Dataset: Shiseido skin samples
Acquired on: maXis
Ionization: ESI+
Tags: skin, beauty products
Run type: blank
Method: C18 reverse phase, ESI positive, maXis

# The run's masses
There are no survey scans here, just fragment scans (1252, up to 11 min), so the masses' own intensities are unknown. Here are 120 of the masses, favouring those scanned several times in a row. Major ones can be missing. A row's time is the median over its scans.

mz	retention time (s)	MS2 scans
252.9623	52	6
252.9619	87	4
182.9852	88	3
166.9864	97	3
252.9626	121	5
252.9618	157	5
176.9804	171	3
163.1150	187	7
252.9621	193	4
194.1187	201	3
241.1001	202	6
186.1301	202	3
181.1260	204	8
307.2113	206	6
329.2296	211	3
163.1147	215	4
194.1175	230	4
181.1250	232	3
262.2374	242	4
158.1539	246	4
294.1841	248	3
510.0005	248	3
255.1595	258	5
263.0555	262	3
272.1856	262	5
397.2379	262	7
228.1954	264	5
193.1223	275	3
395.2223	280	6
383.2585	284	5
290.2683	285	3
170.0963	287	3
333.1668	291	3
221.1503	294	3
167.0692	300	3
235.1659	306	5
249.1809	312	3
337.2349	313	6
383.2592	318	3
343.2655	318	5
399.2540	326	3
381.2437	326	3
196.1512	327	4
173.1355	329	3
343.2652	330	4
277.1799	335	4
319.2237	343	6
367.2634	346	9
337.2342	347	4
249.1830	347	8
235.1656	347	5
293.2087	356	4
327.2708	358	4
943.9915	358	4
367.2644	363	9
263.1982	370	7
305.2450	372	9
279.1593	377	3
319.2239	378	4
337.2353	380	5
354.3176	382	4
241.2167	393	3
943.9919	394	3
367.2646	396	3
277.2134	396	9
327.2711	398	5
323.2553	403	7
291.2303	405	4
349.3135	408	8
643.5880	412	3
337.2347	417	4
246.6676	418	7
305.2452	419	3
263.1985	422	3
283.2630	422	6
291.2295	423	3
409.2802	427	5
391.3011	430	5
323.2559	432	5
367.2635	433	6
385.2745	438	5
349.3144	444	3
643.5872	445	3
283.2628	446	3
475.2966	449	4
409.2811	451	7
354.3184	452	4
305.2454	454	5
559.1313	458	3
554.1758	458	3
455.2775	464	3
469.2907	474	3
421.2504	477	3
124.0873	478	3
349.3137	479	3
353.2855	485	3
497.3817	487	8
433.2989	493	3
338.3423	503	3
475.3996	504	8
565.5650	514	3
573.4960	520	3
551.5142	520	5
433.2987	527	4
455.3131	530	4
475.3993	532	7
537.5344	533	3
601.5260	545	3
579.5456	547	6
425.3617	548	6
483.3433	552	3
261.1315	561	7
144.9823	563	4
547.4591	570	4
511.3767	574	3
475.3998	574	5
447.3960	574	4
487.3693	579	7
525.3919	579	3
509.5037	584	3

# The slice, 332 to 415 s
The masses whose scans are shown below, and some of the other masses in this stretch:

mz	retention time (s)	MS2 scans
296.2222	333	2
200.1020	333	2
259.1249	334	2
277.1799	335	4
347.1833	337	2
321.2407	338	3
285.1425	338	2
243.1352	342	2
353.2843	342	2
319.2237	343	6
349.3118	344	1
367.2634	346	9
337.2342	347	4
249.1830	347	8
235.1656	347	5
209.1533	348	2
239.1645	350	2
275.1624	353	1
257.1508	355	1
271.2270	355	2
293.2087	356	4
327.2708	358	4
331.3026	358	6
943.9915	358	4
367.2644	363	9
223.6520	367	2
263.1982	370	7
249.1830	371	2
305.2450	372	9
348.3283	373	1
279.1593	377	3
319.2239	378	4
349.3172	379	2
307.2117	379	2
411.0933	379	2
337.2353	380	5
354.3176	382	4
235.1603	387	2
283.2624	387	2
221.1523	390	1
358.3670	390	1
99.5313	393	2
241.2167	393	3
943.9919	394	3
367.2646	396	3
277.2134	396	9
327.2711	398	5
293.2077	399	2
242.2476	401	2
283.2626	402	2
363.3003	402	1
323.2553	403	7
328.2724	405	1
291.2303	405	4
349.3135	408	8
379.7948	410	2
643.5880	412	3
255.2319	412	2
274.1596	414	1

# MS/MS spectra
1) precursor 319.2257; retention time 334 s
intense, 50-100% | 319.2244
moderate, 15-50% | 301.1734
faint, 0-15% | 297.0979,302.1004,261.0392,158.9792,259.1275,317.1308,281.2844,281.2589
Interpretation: Best ion formula, uncertain: C18H32NaO3+. This ion alone may not settle the call.

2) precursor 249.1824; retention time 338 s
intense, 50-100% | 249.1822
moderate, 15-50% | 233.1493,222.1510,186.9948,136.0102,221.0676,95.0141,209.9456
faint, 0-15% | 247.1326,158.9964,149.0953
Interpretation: Best ion formula, uncertain: C14H26NaO2+. This ion alone may not settle the call.

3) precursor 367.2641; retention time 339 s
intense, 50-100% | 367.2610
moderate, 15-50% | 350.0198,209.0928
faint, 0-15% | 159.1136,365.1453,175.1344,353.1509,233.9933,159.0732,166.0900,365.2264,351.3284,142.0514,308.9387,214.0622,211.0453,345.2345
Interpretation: Best ion formula, uncertain: C17H39N2O4S+. This ion alone may not settle the call.

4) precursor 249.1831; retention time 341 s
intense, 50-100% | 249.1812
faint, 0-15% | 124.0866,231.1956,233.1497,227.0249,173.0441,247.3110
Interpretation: Best ion formula, uncertain: C14H26NaO2+. This ion alone may not settle the call.

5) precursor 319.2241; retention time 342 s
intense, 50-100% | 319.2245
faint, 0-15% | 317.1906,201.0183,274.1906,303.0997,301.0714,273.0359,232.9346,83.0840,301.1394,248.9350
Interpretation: Best ion formula, uncertain: C18H32NaO3+. This ion alone may not settle the call.

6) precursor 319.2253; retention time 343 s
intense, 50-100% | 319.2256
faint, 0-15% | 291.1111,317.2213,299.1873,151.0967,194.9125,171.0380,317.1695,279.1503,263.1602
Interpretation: Best ion formula, uncertain: C20H31O3+. A better scan would help confirm this.

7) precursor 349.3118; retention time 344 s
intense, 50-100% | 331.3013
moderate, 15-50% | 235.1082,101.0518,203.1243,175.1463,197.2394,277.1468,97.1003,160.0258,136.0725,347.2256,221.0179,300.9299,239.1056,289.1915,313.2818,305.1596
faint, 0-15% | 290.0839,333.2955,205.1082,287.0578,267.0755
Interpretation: Mass differences fit H2O to 331.3013. By mass alone: 97.1003 C7H13+.

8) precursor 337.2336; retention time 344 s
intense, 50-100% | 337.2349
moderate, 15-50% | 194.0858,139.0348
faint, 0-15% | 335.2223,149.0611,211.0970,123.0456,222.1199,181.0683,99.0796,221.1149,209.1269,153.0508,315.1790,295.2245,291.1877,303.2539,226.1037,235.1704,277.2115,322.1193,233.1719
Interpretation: Best ion formula, uncertain: C20H33O4+. A better scan would help confirm this.

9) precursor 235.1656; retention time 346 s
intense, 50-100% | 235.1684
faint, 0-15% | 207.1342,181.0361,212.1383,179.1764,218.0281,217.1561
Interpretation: Best ion formula, uncertain: C13H24NaO2+. This ion alone may not settle the call.
Peak formulas, by exact mass: 207.1342 = C11H20NaO2+ loss of C2H4; 217.1561 = C13H22NaO+ loss of H2O; 235.1684 = precursor

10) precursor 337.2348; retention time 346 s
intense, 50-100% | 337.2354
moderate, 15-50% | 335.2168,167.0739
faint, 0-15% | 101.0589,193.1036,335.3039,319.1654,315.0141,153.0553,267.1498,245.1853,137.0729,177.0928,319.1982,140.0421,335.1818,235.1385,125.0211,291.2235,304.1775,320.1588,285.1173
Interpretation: Best ion formula, uncertain: C20H33O4+. A better scan would help confirm this.

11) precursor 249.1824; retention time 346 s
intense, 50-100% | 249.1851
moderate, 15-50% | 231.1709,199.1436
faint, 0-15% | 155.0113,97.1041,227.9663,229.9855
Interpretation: Best ion formula, uncertain: C14H26NaO2+. This ion alone may not settle the call.
Peak formulas, by exact mass: 231.1709 = C14H24NaO+ loss of H2O; 249.1851 = precursor

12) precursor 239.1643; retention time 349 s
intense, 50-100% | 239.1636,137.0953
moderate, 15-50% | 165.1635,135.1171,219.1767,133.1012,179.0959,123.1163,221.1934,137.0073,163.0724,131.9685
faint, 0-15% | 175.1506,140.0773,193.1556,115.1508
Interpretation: Composition C14H23O3+; not identified further.
Peak formulas, by exact mass: 123.1163 = C9H15+; 133.1012 = C10H13+; 135.1171 = C10H15+; 137.0953 = C9H13O+; 165.1635 = C12H21+ loss of C2H2O3; 239.1636 = precursor

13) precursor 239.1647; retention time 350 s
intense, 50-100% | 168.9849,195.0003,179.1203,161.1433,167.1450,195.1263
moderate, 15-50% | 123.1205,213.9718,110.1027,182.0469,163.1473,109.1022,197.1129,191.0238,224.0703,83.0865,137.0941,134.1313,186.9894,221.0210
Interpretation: By mass alone: 167.1450 C11H19O+, 109.1022 C8H13+, 83.0865 C6H11+.

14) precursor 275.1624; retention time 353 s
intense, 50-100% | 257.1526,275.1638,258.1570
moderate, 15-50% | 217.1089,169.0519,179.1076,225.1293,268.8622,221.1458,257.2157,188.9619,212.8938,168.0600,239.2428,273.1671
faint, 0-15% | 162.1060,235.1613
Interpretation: Mass differences fit H2O to 257.1526. Candidate ion formulas, none certain: C12H23N2O5+, score 0.10.

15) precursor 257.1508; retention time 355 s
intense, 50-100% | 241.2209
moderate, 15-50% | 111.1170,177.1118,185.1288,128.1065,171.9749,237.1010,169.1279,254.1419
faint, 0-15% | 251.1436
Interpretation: Best ion formula, uncertain: C15H22NaO2+. This ion alone may not settle the call. Some main peaks are unassigned, so the spectrum may be mixed.

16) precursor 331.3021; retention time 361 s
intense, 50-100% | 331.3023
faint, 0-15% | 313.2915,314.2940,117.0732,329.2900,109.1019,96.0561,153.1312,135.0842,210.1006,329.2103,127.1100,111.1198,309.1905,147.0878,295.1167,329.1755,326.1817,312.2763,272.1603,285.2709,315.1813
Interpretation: Mass differences fit H2O to 313.2915. By mass alone: 109.1019 C8H13+.

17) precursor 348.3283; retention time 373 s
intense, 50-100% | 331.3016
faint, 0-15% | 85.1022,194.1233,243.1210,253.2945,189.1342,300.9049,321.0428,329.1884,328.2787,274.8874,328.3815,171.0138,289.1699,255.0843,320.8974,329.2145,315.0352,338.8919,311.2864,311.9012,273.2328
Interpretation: Mass differences fit NH3 to 331.3016. By mass alone: 85.1022 C6H13+. Candidate ion formulas, none certain: C23H42NO+, score 0.30.

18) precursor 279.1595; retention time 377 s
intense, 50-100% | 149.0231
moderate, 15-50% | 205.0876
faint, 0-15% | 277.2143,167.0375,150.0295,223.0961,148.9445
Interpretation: Likely formula C16H22O4 ([M+H]+, ion C16H23O4+). Class: Benzene and substituted derivatives.
Peak formulas, by exact mass: 149.0231 = C8H5O3+; 205.0876 = C12H13O3+ loss of C4H10O; 223.0961 = C12H15O4+ loss of C4H8

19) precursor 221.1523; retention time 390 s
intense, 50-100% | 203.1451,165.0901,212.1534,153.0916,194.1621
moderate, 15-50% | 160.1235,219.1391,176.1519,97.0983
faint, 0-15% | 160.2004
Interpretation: Best ion formula, uncertain: C14H21O2+.
Ranked candidates for C14H20O2 [M+H]+: 2,2,5,7,8-Pentamethyl-6-chromanol, Cc1c(C)c2c(c(C)c1O)CCC(C)(C)O2 (0.18); none of these (0.82)
Peak formulas, by exact mass: 153.0916 = C9H13O2+ loss of C5H8; 165.0901 = C10H13O2+ loss of C4H8; 203.1451 = C14H19O+ loss of H2O

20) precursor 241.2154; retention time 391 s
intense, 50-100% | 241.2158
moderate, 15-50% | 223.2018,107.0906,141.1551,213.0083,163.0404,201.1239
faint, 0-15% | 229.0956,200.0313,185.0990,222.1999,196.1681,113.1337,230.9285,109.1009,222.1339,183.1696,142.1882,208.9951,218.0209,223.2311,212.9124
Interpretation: Composition C15H29O2+; not identified further. A better scan would help confirm this.

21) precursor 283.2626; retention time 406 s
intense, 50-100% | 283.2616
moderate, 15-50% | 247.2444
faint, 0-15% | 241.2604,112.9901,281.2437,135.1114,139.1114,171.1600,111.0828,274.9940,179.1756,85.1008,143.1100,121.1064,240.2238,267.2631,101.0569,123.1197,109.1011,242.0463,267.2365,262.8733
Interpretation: Likely formula C18H34O2 ([M+H]+, ion C18H35O2+).

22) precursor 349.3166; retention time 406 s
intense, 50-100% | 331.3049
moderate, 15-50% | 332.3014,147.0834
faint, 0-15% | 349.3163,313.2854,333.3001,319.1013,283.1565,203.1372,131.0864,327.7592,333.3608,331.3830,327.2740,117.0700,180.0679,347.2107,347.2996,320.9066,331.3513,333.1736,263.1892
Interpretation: Mass differences fit H2O to 331.3049. Candidate ion formulas, none certain: C20H42N2NaO+, score 0.09.

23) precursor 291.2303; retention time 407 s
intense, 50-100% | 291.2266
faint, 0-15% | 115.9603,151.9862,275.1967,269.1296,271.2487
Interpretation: Best ion formula, uncertain: C17H32NaO2+. This ion alone may not settle the call.

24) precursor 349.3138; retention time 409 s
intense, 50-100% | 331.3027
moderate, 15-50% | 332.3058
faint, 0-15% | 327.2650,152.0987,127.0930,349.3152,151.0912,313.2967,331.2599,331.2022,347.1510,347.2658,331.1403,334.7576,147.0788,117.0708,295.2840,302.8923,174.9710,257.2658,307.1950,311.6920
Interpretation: Mass differences fit H2O to 331.3027. Candidate ion formulas, none certain: C23H41O2+, score 0.69. If right, neutral C23H40O2, [M+H]+. If C23H41O2+: assigned ions: 331.3027 C23H39O+, 147.0788 C10H11O+, 117.0708 C9H9+.

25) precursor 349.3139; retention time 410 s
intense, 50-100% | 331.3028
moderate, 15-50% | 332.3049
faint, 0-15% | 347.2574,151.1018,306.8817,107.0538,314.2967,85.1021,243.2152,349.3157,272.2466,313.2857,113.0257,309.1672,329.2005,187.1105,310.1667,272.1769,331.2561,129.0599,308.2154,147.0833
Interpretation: Mass differences fit H2O to 331.3028. Candidate ion formulas, none certain: C23H41O2+, score 0.59. If right, neutral C23H40O2, [M+H]+. If C23H41O2+: fragments: 331.3028 C23H39O+, 313.2857 C23H37+, 85.1021 C6H13+.

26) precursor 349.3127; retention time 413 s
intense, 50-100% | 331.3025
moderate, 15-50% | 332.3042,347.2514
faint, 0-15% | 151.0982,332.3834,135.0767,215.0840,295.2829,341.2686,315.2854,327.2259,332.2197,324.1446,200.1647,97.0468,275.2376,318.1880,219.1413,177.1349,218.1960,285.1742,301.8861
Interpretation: Mass differences fit H2O to 331.3025. Candidate ion formulas, none certain: C23H41O2+, score 0.55. If right, neutral C23H40O2, [M+H]+. If C23H41O2+: assigned ions: 331.3025 C23H39O+, 275.2376 C19H31O+.

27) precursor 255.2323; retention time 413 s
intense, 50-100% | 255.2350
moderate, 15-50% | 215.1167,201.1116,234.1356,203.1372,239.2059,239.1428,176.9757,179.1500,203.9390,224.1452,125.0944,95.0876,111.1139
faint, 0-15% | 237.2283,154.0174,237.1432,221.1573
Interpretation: Best ion formula, uncertain: C16H31O2+. A better scan would help confirm this. Some main peaks are unassigned, so the spectrum may be mixed.

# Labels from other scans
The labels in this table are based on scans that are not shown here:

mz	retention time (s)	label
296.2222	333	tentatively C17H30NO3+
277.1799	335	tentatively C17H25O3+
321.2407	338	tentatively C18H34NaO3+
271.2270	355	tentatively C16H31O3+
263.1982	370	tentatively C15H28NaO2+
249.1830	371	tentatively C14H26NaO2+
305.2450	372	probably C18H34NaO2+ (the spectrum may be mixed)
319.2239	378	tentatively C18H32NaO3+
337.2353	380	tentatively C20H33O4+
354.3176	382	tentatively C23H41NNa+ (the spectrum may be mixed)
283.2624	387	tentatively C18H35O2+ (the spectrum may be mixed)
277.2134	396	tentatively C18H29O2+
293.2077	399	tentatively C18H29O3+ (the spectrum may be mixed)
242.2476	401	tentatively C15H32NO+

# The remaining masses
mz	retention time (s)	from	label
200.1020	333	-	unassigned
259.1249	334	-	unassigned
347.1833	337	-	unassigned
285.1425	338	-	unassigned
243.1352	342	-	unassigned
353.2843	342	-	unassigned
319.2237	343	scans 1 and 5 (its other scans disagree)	tentatively C18H32NaO3+
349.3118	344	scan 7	unassigned
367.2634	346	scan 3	tentatively C17H39N2O4S+
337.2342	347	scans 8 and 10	tentatively C20H33O4+
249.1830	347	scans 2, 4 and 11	tentatively C14H26NaO2+
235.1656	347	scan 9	tentatively C13H24NaO2+
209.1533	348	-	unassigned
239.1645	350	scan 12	C14H23O3+
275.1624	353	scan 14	unassigned
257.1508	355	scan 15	tentatively C15H22NaO2+ (the spectrum may be mixed)
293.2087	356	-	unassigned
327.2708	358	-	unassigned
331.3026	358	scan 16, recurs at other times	unassigned (perhaps background, or a peak's tail)
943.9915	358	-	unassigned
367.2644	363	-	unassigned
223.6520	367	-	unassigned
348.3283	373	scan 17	unassigned
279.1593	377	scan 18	probably C16H22O4 [M+H]+
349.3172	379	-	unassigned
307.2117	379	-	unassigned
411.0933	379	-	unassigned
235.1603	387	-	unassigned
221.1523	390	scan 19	tentatively C14H21O2+
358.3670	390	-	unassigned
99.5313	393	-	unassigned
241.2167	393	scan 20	probably C15H29O2+
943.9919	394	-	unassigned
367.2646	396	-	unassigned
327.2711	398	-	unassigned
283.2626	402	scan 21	probably C18H34O2 [M+H]+
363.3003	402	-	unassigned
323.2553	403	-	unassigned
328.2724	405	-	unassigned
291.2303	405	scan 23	tentatively C17H32NaO2+
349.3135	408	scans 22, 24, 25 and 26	unassigned
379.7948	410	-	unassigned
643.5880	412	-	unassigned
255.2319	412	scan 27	tentatively C16H31O2+ (the spectrum may be mixed)
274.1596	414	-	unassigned